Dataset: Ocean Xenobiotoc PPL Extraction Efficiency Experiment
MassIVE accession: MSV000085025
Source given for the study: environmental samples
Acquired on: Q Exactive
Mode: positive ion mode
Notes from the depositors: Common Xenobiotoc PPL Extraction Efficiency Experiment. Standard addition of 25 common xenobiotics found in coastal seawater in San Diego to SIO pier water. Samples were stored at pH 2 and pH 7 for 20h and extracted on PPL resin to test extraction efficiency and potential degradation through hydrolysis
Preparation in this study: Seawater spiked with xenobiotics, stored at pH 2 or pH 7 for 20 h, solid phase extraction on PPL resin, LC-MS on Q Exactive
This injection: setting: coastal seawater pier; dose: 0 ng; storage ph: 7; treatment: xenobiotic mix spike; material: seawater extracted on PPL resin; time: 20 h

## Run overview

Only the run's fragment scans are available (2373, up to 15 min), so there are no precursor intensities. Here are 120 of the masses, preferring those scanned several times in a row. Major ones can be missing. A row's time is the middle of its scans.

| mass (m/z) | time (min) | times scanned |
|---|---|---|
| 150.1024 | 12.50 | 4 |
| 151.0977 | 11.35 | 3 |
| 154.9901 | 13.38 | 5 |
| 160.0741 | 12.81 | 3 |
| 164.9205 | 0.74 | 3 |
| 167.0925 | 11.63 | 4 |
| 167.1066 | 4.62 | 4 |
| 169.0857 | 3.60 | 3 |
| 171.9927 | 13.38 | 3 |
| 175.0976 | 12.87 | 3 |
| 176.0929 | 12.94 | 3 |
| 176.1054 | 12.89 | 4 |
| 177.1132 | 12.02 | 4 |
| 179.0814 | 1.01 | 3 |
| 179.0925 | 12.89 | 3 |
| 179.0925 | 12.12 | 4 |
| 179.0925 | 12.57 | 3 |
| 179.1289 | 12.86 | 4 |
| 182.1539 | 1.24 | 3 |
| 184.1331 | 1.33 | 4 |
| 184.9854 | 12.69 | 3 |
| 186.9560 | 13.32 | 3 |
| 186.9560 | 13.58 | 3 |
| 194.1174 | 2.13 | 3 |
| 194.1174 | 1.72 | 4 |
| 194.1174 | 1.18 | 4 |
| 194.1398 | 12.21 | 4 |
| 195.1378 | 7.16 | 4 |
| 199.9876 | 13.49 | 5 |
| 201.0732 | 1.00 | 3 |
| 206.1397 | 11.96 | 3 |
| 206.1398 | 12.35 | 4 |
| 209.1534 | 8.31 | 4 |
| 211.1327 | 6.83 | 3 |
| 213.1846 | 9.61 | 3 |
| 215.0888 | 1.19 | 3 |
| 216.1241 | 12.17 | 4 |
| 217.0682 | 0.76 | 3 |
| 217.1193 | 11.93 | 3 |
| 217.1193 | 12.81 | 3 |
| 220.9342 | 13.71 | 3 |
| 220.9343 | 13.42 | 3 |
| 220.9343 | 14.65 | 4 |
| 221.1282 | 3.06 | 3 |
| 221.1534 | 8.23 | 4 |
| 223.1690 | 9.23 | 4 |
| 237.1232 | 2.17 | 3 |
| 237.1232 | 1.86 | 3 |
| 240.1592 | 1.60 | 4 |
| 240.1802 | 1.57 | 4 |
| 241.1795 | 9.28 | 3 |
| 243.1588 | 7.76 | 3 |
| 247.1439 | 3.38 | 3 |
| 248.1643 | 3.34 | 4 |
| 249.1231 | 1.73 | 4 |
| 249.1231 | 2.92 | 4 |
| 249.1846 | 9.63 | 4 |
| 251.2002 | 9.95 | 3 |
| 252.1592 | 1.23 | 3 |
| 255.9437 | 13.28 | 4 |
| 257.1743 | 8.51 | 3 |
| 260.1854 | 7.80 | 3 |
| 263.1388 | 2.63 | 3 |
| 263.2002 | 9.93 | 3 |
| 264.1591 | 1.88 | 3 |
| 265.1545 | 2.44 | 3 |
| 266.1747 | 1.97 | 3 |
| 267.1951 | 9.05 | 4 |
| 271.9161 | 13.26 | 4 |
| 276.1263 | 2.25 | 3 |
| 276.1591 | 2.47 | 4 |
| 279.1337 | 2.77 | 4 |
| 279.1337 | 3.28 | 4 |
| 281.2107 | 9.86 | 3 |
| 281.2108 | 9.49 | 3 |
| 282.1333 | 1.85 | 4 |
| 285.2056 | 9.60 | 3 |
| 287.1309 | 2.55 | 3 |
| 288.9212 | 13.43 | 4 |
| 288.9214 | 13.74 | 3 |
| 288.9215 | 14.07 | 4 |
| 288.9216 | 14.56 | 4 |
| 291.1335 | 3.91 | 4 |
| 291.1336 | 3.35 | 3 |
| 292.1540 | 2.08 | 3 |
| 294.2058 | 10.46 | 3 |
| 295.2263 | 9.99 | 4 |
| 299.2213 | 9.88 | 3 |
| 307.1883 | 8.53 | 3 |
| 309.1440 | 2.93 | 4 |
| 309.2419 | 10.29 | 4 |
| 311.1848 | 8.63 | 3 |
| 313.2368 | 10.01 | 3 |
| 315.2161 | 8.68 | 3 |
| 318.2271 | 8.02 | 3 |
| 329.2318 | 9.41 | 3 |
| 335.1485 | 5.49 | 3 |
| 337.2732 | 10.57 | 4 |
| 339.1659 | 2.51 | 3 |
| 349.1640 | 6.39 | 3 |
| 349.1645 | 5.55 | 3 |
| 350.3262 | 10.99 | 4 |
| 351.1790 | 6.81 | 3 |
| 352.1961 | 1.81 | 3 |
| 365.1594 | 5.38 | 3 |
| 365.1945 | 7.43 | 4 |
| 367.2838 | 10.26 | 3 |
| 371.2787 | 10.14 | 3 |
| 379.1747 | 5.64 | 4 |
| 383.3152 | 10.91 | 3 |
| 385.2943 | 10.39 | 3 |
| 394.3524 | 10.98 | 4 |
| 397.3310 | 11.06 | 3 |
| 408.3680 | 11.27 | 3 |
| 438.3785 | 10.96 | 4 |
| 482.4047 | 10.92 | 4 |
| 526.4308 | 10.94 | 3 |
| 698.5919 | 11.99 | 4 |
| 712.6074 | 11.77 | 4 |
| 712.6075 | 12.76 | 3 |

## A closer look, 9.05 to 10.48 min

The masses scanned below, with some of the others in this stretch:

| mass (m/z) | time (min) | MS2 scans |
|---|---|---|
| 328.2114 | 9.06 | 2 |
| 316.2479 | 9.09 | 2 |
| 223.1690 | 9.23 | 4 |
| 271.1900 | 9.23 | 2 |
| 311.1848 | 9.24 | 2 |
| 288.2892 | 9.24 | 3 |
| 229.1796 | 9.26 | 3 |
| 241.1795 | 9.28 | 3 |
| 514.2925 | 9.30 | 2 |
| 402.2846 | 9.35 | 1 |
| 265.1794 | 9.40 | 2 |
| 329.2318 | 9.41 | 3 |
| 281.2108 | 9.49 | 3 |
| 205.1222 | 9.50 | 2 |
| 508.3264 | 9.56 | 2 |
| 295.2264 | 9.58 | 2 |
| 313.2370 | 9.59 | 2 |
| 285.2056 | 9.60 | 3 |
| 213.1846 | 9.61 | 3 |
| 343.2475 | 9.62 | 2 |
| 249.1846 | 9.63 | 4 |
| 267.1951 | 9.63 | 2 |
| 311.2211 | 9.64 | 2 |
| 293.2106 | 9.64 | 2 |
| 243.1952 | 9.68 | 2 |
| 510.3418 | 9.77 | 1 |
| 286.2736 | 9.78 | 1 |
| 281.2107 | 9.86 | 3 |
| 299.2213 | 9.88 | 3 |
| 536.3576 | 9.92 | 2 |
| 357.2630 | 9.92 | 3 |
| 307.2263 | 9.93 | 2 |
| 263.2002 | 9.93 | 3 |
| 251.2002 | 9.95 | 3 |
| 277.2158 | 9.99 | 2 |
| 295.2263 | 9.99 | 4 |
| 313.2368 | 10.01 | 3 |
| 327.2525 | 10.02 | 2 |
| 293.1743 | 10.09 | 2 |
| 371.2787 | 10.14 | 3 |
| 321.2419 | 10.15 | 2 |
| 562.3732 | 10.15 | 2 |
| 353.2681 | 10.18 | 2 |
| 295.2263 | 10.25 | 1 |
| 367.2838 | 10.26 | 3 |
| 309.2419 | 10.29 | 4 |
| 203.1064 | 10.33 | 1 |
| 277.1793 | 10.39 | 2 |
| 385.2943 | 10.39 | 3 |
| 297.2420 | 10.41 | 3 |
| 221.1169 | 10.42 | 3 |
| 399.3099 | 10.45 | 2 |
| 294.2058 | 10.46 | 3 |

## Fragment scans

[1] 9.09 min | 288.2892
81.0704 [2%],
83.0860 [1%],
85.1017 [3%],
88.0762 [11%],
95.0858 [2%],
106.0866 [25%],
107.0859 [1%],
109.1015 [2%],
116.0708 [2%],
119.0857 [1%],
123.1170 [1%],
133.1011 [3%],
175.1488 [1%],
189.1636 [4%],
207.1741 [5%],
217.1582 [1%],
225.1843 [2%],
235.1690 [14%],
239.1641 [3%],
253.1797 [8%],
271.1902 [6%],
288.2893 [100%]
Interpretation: The ion is C17H38NO2+.

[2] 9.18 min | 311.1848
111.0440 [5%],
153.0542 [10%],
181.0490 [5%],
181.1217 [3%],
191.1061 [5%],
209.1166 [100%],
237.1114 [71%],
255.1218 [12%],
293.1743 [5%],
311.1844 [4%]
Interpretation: Best ion formula, uncertain: C17H27O5+. This scan alone may not settle the call.

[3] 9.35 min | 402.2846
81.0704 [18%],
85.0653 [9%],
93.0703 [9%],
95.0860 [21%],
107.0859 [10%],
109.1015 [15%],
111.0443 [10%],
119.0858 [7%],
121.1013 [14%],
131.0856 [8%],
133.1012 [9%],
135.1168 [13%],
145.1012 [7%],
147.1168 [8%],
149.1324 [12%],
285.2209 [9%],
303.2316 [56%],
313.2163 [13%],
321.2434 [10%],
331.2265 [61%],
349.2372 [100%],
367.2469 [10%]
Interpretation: Ion C21H40NO6+, likely [M+NH4]+ of C21H36O6; structure open.
Fragment ions: m/z 321.2434 C20H33O3+ | m/z 313.2163 C21H29O2+ | m/z 303.2316 C20H31O2+ | m/z 149.1324 C11H17+ | m/z 147.1168 C11H15+ | m/z 145.1012 C11H13+ | m/z 135.1168 C10H15+ | m/z 131.0856 C10H11+ | m/z 119.0858 C9H11+ | m/z 111.0443 C6H7O2+ | m/z 109.1015 C8H13+ | m/z 107.0859 C8H11+ | m/z 95.0860 C7H11+ | m/z 93.0703 C7H9+ | m/z 85.0653 C5H9O+ | m/z 81.0704 C6H9+

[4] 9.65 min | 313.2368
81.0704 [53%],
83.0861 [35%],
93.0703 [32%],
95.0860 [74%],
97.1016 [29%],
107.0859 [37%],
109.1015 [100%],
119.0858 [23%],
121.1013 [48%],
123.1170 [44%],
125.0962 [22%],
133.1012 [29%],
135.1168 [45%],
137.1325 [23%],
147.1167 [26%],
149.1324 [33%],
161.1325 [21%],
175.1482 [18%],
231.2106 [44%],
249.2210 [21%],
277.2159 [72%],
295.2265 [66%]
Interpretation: Ion C18H33O4+, likely [M+H]+ of C18H32O4; structure open.
Fragment ions: m/z 277.2159 C18H29O2+ (loss of 2 H2O) | m/z 249.2210 C17H29O+ (loss of CH2O2 + H2O) | m/z 231.2106 C17H27+ | m/z 161.1325 C12H17+ | m/z 149.1324 C11H17+ | m/z 147.1167 C11H15+ | m/z 137.1325 C10H17+ | m/z 135.1168 C10H15+ | m/z 125.0962 C8H13O+ | m/z 123.1170 C9H15+ | m/z 119.0858 C9H11+ | m/z 109.1015 C8H13+ | m/z 107.0859 C8H11+ | m/z 97.1016 C7H13+ | m/z 95.0860 C7H11+ | m/z 93.0703 C7H9+ | m/z 83.0861 C6H11+ | m/z 81.0704 C6H9+

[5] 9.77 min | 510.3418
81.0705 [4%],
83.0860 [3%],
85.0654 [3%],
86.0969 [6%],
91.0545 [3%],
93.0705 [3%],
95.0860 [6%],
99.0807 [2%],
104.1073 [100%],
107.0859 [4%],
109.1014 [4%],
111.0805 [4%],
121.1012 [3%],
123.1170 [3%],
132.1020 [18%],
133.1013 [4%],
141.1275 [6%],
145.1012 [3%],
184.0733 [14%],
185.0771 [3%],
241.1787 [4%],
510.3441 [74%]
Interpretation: Likely LDGCC 18:4, CCC=CCC=CCC=CCC=CCCCCC(=O)OCC(O)COC(OCC[N+](C)(C)C)C(=O)[O-] or a close isomer (C28H47NO7, [M+H]+).
Fragment ions: m/z 510.3441 C28H48NO7+ (precursor) | m/z 141.1275 C9H17O+ | m/z 132.1020 C6H14NO2+ | m/z 111.0805 C7H11O+ | m/z 104.1073 C5H14NO+ | m/z 95.0860 C7H11+ | m/z 86.0969 C5H12N+ | m/z 81.0705 C6H9+

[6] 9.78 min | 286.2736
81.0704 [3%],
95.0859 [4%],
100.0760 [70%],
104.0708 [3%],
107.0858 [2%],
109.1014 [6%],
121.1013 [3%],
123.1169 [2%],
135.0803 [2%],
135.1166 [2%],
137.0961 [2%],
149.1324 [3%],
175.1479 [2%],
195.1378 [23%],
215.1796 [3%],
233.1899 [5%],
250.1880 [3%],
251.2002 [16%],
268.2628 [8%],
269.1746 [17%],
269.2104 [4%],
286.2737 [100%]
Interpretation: Ion C17H36NO2+, likely [M+H]+ of C17H35NO2; structure open.
Fragment ions: m/z 286.2737 C17H36NO2+ (precursor) | m/z 149.1324 C11H17+ | m/z 109.1014 C8H13+ | m/z 100.0760 C5H10NO+ | m/z 95.0859 C7H11+ | m/z 81.0704 C6H9+

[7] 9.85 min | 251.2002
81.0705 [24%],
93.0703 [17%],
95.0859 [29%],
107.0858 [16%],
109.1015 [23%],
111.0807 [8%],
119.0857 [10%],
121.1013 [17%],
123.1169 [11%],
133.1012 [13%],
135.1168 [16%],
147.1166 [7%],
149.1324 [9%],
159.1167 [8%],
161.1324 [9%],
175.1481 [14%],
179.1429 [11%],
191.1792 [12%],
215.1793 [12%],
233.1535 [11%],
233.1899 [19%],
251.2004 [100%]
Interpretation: The ion is C16H27O2+.
Fragment ions: m/z 251.2004 C16H27O2+ (precursor) | m/z 233.1899 C16H25O+ (loss of H2O) | m/z 215.1793 C16H23+ (loss of 2 H2O) | m/z 191.1792 C14H23+ (loss of C2H4O2) | m/z 179.1429 C12H19O+ (loss of C4H8O) | m/z 175.1481 C13H19+ (loss of C3H8O2) | m/z 161.1324 C12H17+ (loss of C4H10O2) | m/z 149.1324 C11H17+ | m/z 147.1166 C11H15+ | m/z 135.1168 C10H15+ | m/z 123.1169 C9H15+ | m/z 119.0857 C9H11+ | m/z 111.0807 C7H11O+ | m/z 109.1015 C8H13+ | m/z 107.0858 C8H11+ | m/z 95.0859 C7H11+ | m/z 93.0703 C7H9+ | m/z 81.0705 C6H9+

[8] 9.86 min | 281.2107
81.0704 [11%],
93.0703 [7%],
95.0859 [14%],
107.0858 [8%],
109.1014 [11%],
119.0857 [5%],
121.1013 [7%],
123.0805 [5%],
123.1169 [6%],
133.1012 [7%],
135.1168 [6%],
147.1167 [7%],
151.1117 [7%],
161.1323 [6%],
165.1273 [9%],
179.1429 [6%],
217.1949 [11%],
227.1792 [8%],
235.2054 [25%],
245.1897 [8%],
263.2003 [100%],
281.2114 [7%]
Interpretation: The ion is C17H29O3+.
Fragment ions: m/z 281.2114 C17H29O3+ (precursor) | m/z 263.2003 C17H27O2+ (loss of H2O) | m/z 245.1897 C17H25O+ (loss of 2 H2O) | m/z 235.2054 C16H27O+ (loss of CH2O2) | m/z 227.1792 C17H23+ (loss of 3 H2O) | m/z 217.1949 C16H25+ (loss of CH2O2 + H2O) | m/z 179.1429 C12H19O+ | m/z 165.1273 C11H17O+ | m/z 161.1323 C12H17+ | m/z 151.1117 C10H15O+ | m/z 147.1167 C11H15+ | m/z 135.1168 C10H15+ | m/z 123.1169 C9H15+ | m/z 123.0805 C8H11O+ | m/z 119.0857 C9H11+ | m/z 109.1014 C8H13+ | m/z 107.0858 C8H11+ | m/z 95.0859 C7H11+ | m/z 93.0703 C7H9+ | m/z 81.0704 C6H9+

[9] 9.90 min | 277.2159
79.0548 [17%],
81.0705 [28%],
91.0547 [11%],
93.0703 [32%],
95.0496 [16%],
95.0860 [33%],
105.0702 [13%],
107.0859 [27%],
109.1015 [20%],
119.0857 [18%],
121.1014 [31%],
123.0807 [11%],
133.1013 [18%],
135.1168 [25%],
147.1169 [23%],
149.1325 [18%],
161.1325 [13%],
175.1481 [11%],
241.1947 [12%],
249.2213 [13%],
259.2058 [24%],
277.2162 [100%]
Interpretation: The ion is C18H29O2+.
Fragment ions: m/z 277.2162 C18H29O2+ (precursor) | m/z 259.2058 C18H27O+ (loss of H2O) | m/z 249.2213 C17H29O+ (loss of CO) | m/z 241.1947 C18H25+ (loss of 2 H2O) | m/z 175.1481 C13H19+ | m/z 161.1325 C12H17+ | m/z 149.1325 C11H17+ | m/z 147.1169 C11H15+ | m/z 135.1168 C10H15+ | m/z 123.0807 C8H11O+ | m/z 119.0857 C9H11+ | m/z 109.1015 C8H13+ | m/z 107.0859 C8H11+ | m/z 105.0702 C8H9+ | m/z 95.0860 C7H11+ | m/z 95.0496 C6H7O+ | m/z 93.0703 C7H9+ | m/z 91.0547 C7H7+ | m/z 81.0705 C6H9+ | m/z 79.0548 C6H7+

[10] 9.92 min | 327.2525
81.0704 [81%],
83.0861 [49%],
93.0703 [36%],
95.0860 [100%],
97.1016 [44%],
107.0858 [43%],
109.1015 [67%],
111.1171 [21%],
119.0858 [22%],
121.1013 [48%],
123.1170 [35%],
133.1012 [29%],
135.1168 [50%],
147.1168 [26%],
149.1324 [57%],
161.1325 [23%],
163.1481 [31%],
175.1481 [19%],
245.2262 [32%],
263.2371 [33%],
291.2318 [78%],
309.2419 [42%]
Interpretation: The ion is C19H35O4+.
Fragment ions: m/z 291.2318 C19H31O2+ (loss of 2 H2O) | m/z 263.2371 C18H31O+ (loss of CH2O2 + H2O) | m/z 245.2262 C18H29+ | m/z 175.1481 C13H19+ | m/z 163.1481 C12H19+ | m/z 161.1325 C12H17+ | m/z 149.1324 C11H17+ | m/z 147.1168 C11H15+ | m/z 135.1168 C10H15+ | m/z 123.1170 C9H15+ | m/z 119.0858 C9H11+ | m/z 111.1171 C8H15+ | m/z 109.1015 C8H13+ | m/z 107.0858 C8H11+ | m/z 97.1016 C7H13+ | m/z 95.0860 C7H11+ | m/z 93.0703 C7H9+ | m/z 83.0861 C6H11+ | m/z 81.0704 C6H9+

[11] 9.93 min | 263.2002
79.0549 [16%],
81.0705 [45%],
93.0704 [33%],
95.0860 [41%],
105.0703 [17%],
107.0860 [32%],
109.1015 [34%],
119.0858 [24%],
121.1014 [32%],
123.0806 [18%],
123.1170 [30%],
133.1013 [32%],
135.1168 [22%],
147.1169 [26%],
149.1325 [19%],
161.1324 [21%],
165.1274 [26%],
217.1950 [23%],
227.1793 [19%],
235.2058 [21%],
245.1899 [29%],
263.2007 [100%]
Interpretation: The ion is C17H27O2+.
Fragment ions: m/z 263.2007 C17H27O2+ (precursor) | m/z 245.1899 C17H25O+ (loss of H2O) | m/z 235.2058 C16H27O+ (loss of CO) | m/z 227.1793 C17H23+ (loss of 2 H2O) | m/z 217.1950 C16H25+ (loss of CH2O2) | m/z 165.1274 C11H17O+ (loss of C6H10O) | m/z 161.1324 C12H17+ | m/z 149.1325 C11H17+ | m/z 147.1169 C11H15+ | m/z 135.1168 C10H15+ | m/z 123.1170 C9H15+ | m/z 123.0806 C8H11O+ | m/z 119.0858 C9H11+ | m/z 109.1015 C8H13+ | m/z 107.0860 C8H11+ | m/z 105.0703 C8H9+ | m/z 95.0860 C7H11+ | m/z 93.0704 C7H9+ | m/z 81.0705 C6H9+ | m/z 79.0549 C6H7+

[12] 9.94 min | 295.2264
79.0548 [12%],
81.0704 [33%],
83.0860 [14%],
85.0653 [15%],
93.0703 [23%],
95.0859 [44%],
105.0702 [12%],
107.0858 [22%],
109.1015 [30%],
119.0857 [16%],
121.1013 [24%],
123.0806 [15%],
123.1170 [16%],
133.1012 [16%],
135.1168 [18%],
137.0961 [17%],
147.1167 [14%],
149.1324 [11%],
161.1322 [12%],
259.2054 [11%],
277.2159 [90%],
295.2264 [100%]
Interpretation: The ion is C18H31O3+.
Fragment ions: m/z 295.2264 C18H31O3+ (precursor) | m/z 277.2159 C18H29O2+ (loss of H2O) | m/z 259.2054 C18H27O+ (loss of 2 H2O) | m/z 161.1322 C12H17+ | m/z 149.1324 C11H17+ | m/z 147.1167 C11H15+ | m/z 137.0961 C9H13O+ | m/z 135.1168 C10H15+ | m/z 123.1170 C9H15+ | m/z 123.0806 C8H11O+ | m/z 119.0857 C9H11+ | m/z 109.1015 C8H13+ | m/z 107.0858 C8H11+ | m/z 105.0702 C8H9+ | m/z 95.0859 C7H11+ | m/z 93.0703 C7H9+ | m/z 85.0653 C5H9O+ | m/z 83.0860 C6H11+ | m/z 81.0704 C6H9+ | m/z 79.0548 C6H7+

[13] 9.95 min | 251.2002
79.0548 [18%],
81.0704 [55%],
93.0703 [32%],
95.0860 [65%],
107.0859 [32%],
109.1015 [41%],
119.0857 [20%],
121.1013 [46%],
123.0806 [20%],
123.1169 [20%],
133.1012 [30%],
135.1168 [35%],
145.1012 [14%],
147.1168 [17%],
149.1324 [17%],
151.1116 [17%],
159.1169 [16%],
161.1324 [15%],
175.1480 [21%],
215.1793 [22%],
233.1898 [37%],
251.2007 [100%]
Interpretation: The ion is C16H27O2+. Likely class: Fatty Acyls.
Fragment ions: m/z 251.2007 C16H27O2+ (precursor) | m/z 233.1898 C16H25O+ (loss of H2O) | m/z 215.1793 C16H23+ (loss of 2 H2O) | m/z 175.1480 C13H19+ (loss of C3H8O2) | m/z 161.1324 C12H17+ (loss of C4H10O2) | m/z 151.1116 C10H15O+ | m/z 149.1324 C11H17+ | m/z 147.1168 C11H15+ | m/z 135.1168 C10H15+ | m/z 123.1169 C9H15+ | m/z 123.0806 C8H11O+ | m/z 119.0857 C9H11+ | m/z 109.1015 C8H13+ | m/z 107.0859 C8H11+ | m/z 95.0860 C7H11+ | m/z 93.0703 C7H9+ | m/z 81.0704 C6H9+ | m/z 79.0548 C6H7+

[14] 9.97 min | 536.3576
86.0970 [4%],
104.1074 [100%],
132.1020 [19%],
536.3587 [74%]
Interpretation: Level 4: C30H50NO7+.
Fragment ions: m/z 536.3587 C30H50NO7+ (precursor) | m/z 132.1020 C6H14NO2+ | m/z 104.1074 C5H14NO+

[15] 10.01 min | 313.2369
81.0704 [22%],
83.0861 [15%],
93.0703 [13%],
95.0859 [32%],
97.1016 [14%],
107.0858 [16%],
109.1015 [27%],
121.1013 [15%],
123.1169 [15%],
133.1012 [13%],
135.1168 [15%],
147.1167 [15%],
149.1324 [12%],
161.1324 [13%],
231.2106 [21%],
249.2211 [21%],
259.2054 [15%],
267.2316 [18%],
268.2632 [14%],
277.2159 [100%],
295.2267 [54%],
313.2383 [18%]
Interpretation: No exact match. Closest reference: FA 18:2;O3 ([M+H-H2O]+ 311.2217), shifted by +2.0157 (+H2). That gives C18H33O4+. Reads as two more hydrogens (a reduced form). The formula is firmer than the structure.
Fragment ions: m/z 313.2383 C18H33O4+ (precursor) | m/z 295.2267 C18H31O3+ (loss of H2O) | m/z 277.2159 C18H29O2+ (loss of 2 H2O) | m/z 259.2054 C18H27O+ (loss of 3 H2O) | m/z 231.2106 C17H27+ | m/z 161.1324 C12H17+ | m/z 149.1324 C11H17+ | m/z 147.1167 C11H15+ | m/z 135.1168 C10H15+ | m/z 123.1169 C9H15+ | m/z 109.1015 C8H13+ | m/z 107.0858 C8H11+ | m/z 97.1016 C7H13+ | m/z 95.0859 C7H11+ | m/z 93.0703 C7H9+ | m/z 83.0861 C6H11+ | m/z 81.0704 C6H9+

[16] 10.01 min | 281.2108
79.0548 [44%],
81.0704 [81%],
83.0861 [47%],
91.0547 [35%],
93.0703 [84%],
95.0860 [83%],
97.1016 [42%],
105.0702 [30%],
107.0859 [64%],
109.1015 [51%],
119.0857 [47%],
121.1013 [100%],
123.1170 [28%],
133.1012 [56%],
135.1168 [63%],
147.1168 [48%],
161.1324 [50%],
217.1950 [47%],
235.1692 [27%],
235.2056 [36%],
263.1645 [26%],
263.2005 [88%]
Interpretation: The ion is C17H29O3+.
Fragment ions: m/z 263.2005 C17H27O2+ (loss of H2O) | m/z 235.2056 C16H27O+ (loss of CH2O2) | m/z 235.1692 C15H23O2+ (loss of C2H6O) | m/z 217.1950 C16H25+ (loss of CH2O2 + H2O) | m/z 161.1324 C12H17+ | m/z 147.1168 C11H15+ | m/z 135.1168 C10H15+ | m/z 123.1170 C9H15+ | m/z 119.0857 C9H11+ | m/z 109.1015 C8H13+ | m/z 107.0859 C8H11+ | m/z 105.0702 C8H9+ | m/z 97.1016 C7H13+ | m/z 95.0860 C7H11+ | m/z 93.0703 C7H9+ | m/z 91.0547 C7H7+ | m/z 83.0861 C6H11+ | m/z 81.0704 C6H9+ | m/z 79.0548 C6H7+

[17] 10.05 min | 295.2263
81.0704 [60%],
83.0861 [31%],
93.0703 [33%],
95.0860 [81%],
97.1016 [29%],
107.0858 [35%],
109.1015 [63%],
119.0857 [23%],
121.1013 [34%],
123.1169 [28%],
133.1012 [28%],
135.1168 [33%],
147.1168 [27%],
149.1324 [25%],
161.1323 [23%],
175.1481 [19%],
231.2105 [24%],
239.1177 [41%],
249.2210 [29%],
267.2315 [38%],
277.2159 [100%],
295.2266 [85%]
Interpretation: The ion is C18H31O3+.
Fragment ions: m/z 295.2266 C18H31O3+ (precursor) | m/z 277.2159 C18H29O2+ (loss of H2O) | m/z 267.2315 C17H31O2+ (loss of CO) | m/z 249.2210 C17H29O+ (loss of CH2O2) | m/z 231.2105 C17H27+ (loss of CH2O2 + H2O) | m/z 175.1481 C13H19+ | m/z 161.1323 C12H17+ | m/z 149.1324 C11H17+ | m/z 147.1168 C11H15+ | m/z 135.1168 C10H15+ | m/z 123.1169 C9H15+ | m/z 119.0857 C9H11+ | m/z 109.1015 C8H13+ | m/z 107.0858 C8H11+ | m/z 97.1016 C7H13+ | m/z 95.0860 C7H11+ | m/z 93.0703 C7H9+ | m/z 83.0861 C6H11+ | m/z 81.0704 C6H9+

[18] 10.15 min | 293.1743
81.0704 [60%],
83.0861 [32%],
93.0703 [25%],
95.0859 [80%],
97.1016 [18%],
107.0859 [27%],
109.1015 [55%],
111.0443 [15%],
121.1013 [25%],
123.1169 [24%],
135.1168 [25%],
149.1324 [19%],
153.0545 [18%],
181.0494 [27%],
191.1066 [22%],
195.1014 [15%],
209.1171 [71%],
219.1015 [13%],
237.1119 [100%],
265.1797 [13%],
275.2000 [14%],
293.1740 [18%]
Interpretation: The ion is C17H25O4+.
Fragment ions: m/z 293.1740 C17H25O4+ (precursor) | m/z 265.1797 C16H25O3+ (loss of CO) | m/z 237.1119 C13H17O4+ (loss of C4H8) | m/z 219.1015 C13H15O3+ (loss of C4H10O) | m/z 209.1171 C12H17O3+ (loss of C5H8O) | m/z 195.1014 C11H15O3+ (loss of C6H10O) | m/z 191.1066 C12H15O2+ | m/z 181.0494 C9H9O4+ | m/z 153.0545 C8H9O3+ | m/z 149.1324 C11H17+ | m/z 135.1168 C10H15+ | m/z 123.1169 C9H15+ | m/z 111.0443 C6H7O2+ | m/z 109.1015 C8H13+ | m/z 107.0859 C8H11+ | m/z 97.1016 C7H13+ | m/z 95.0859 C7H11+ | m/z 93.0703 C7H9+ | m/z 83.0861 C6H11+ | m/z 81.0704 C6H9+

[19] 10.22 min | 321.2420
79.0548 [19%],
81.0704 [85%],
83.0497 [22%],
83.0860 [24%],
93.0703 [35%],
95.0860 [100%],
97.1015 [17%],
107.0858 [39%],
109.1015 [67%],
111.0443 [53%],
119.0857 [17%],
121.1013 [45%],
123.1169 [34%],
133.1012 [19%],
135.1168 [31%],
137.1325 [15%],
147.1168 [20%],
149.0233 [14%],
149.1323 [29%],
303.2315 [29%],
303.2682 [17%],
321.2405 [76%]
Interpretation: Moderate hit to 6-Oxocativic acid, CC(CCC1C(C)=CC(=O)C2C(C)(C)CCCC12C)CC(=O)O; C20H32O3 as [M+H]+. The formula is firmer than the structure. The isomer CC1=C(CCC(C)CC(=O)O)C2(C)CCCC(C)(C)C2C(=O)C1 fits about as well. (Lipids and lipid-like molecules > Prenol lipids).
Fragment ions: m/z 321.2405 C20H33O3+ (precursor) | m/z 149.1323 C11H17+ | m/z 147.1168 C11H15+ | m/z 135.1168 C10H15+ | m/z 123.1169 C9H15+ | m/z 119.0857 C9H11+ | m/z 109.1015 C8H13+ | m/z 107.0858 C8H11+ | m/z 95.0860 C7H11+ | m/z 93.0703 C7H9+ | m/z 83.0860 C6H11+ | m/z 81.0704 C6H9+ | m/z 79.0548 C6H7+

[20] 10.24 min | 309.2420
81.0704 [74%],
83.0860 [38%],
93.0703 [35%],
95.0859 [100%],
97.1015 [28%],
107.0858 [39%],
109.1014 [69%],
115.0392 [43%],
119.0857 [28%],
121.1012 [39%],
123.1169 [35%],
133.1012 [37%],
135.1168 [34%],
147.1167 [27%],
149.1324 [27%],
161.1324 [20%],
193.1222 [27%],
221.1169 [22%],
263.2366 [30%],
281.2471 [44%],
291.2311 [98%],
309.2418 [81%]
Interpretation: The ion is C19H33O3+.
Fragment ions: m/z 309.2418 C19H33O3+ (precursor) | m/z 263.2366 C18H31O+ (loss of CH2O2) | m/z 193.1222 C12H17O2+ | m/z 161.1324 C12H17+ | m/z 149.1324 C11H17+ | m/z 147.1167 C11H15+ | m/z 135.1168 C10H15+ | m/z 123.1169 C9H15+ | m/z 119.0857 C9H11+ | m/z 115.0392 C5H7O3+ | m/z 109.1014 C8H13+ | m/z 107.0858 C8H11+ | m/z 97.1015 C7H13+ | m/z 95.0859 C7H11+ | m/z 93.0703 C7H9+ | m/z 83.0860 C6H11+ | m/z 81.0704 C6H9+

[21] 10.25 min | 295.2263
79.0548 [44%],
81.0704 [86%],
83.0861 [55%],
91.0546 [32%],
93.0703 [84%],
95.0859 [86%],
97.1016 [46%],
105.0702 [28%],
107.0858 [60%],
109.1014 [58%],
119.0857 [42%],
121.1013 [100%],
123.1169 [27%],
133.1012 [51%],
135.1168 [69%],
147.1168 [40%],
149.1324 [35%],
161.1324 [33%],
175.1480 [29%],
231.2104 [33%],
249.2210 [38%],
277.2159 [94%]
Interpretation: The ion is C18H31O3+.
Fragment ions: m/z 249.2210 C17H29O+ (loss of CH2O2) | m/z 231.2104 C17H27+ (loss of CH2O2 + H2O) | m/z 175.1480 C13H19+ | m/z 161.1324 C12H17+ | m/z 149.1324 C11H17+ | m/z 147.1168 C11H15+ | m/z 135.1168 C10H15+ | m/z 123.1169 C9H15+ | m/z 119.0857 C9H11+ | m/z 109.1014 C8H13+ | m/z 107.0858 C8H11+ | m/z 105.0702 C8H9+ | m/z 97.1016 C7H13+ | m/z 95.0859 C7H11+ | m/z 93.0703 C7H9+ | m/z 91.0546 C7H7+ | m/z 83.0861 C6H11+ | m/z 81.0704 C6H9+ | m/z 79.0548 C6H7+

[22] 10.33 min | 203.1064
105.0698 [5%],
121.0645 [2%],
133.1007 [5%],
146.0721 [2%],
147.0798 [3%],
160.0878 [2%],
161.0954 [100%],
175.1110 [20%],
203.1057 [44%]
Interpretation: The ion is C13H15O2+. This scan alone may not settle the call.

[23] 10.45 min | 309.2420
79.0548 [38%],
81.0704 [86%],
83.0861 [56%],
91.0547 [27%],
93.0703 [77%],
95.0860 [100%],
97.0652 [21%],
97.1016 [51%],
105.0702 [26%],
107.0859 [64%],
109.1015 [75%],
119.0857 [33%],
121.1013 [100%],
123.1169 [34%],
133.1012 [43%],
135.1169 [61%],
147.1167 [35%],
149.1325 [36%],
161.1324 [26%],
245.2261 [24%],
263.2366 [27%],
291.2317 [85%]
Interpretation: The ion is C19H33O3+.
Fragment ions: m/z 291.2317 C19H31O2+ (loss of H2O) | m/z 263.2366 C18H31O+ (loss of CH2O2) | m/z 245.2261 C18H29+ (loss of CH2O2 + H2O) | m/z 161.1324 C12H17+ | m/z 149.1325 C11H17+ | m/z 147.1167 C11H15+ | m/z 135.1169 C10H15+ | m/z 123.1169 C9H15+ | m/z 119.0857 C9H11+ | m/z 109.1015 C8H13+ | m/z 107.0859 C8H11+ | m/z 105.0702 C8H9+ | m/z 97.1016 C7H13+ | m/z 97.0652 C6H9O+ | m/z 95.0860 C7H11+ | m/z 93.0703 C7H9+ | m/z 91.0547 C7H7+ | m/z 83.0861 C6H11+ | m/z 81.0704 C6H9+ | m/z 79.0548 C6H7+

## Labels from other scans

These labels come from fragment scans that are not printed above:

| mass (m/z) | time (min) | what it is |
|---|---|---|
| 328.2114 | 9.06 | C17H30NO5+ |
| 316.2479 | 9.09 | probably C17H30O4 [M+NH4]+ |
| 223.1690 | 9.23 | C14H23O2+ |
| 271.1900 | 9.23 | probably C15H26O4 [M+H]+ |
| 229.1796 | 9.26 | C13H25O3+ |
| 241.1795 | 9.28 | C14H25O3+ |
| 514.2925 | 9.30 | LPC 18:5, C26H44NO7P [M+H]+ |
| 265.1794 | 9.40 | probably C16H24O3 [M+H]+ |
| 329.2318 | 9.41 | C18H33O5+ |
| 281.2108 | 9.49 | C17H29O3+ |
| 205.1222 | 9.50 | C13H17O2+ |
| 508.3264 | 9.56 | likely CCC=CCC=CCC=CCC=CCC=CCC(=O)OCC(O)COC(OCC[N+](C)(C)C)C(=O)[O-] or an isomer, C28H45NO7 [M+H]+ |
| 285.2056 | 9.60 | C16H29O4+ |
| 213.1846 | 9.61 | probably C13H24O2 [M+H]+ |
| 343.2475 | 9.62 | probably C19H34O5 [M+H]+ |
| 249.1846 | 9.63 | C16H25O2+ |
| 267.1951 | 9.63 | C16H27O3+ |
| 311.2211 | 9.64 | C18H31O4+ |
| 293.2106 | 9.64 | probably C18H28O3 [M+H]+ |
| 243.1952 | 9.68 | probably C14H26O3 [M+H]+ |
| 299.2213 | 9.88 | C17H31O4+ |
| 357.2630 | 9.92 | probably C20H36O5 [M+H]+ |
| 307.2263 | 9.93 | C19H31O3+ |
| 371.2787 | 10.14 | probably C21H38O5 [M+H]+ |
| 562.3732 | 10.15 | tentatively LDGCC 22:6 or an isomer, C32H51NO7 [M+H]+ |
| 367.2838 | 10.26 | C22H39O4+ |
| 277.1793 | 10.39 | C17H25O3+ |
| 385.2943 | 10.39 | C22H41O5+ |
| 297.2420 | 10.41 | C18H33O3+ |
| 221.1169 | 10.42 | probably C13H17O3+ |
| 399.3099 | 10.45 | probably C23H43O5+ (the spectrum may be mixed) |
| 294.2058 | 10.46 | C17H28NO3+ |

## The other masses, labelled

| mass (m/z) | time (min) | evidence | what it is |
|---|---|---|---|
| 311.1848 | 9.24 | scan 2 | tentatively C17H27O5+ |
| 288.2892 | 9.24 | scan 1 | probably C17H38NO2+ |
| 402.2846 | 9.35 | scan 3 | probably C21H36O6 [M+NH4]+ |
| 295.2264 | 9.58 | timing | probably [M+H-H2O]+ of the molecule that gives 313.2370 (C18H32O4) |
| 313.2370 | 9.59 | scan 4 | probably C18H32O4 [M+H]+ |
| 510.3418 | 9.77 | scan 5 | likely LDGCC 18:4 or an isomer, C28H47NO7 [M+H]+ |
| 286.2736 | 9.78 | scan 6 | probably C17H35NO2 [M+H]+ |
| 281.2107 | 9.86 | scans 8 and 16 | C17H29O3+ |
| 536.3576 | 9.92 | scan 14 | C30H50NO7+ |
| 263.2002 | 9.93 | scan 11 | C17H27O2+ |
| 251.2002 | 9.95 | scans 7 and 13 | C16H27O2+ |
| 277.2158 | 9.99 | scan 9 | C18H29O2+ |
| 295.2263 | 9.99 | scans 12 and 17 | C18H31O3+ |
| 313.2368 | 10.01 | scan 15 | C18H33O4+ |
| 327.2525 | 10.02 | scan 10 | C19H35O4+ |
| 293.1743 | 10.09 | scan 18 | C17H25O4+ |
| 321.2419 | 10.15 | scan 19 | tentatively 6-Oxocativic acid or an isomer, C20H32O3 [M+H]+ |
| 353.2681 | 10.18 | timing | probably [M+H-H2O]+ of the molecule that gives 371.2787 (C21H38O5) |
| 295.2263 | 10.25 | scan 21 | C18H31O3+ |
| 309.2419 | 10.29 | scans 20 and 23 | C19H33O3+ |
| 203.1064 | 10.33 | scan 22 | probably C13H15O2+ |

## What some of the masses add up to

- At 9.59 min, 2 masses probably come from one molecule, C18H32O4: 313.2370 [M+H]+ and 295.2264 [M+H-H2O]+.
- At 10.14 min, 2 masses probably come from one molecule, C21H38O5: 371.2787 [M+H]+ and 353.2681 [M+H-H2O]+.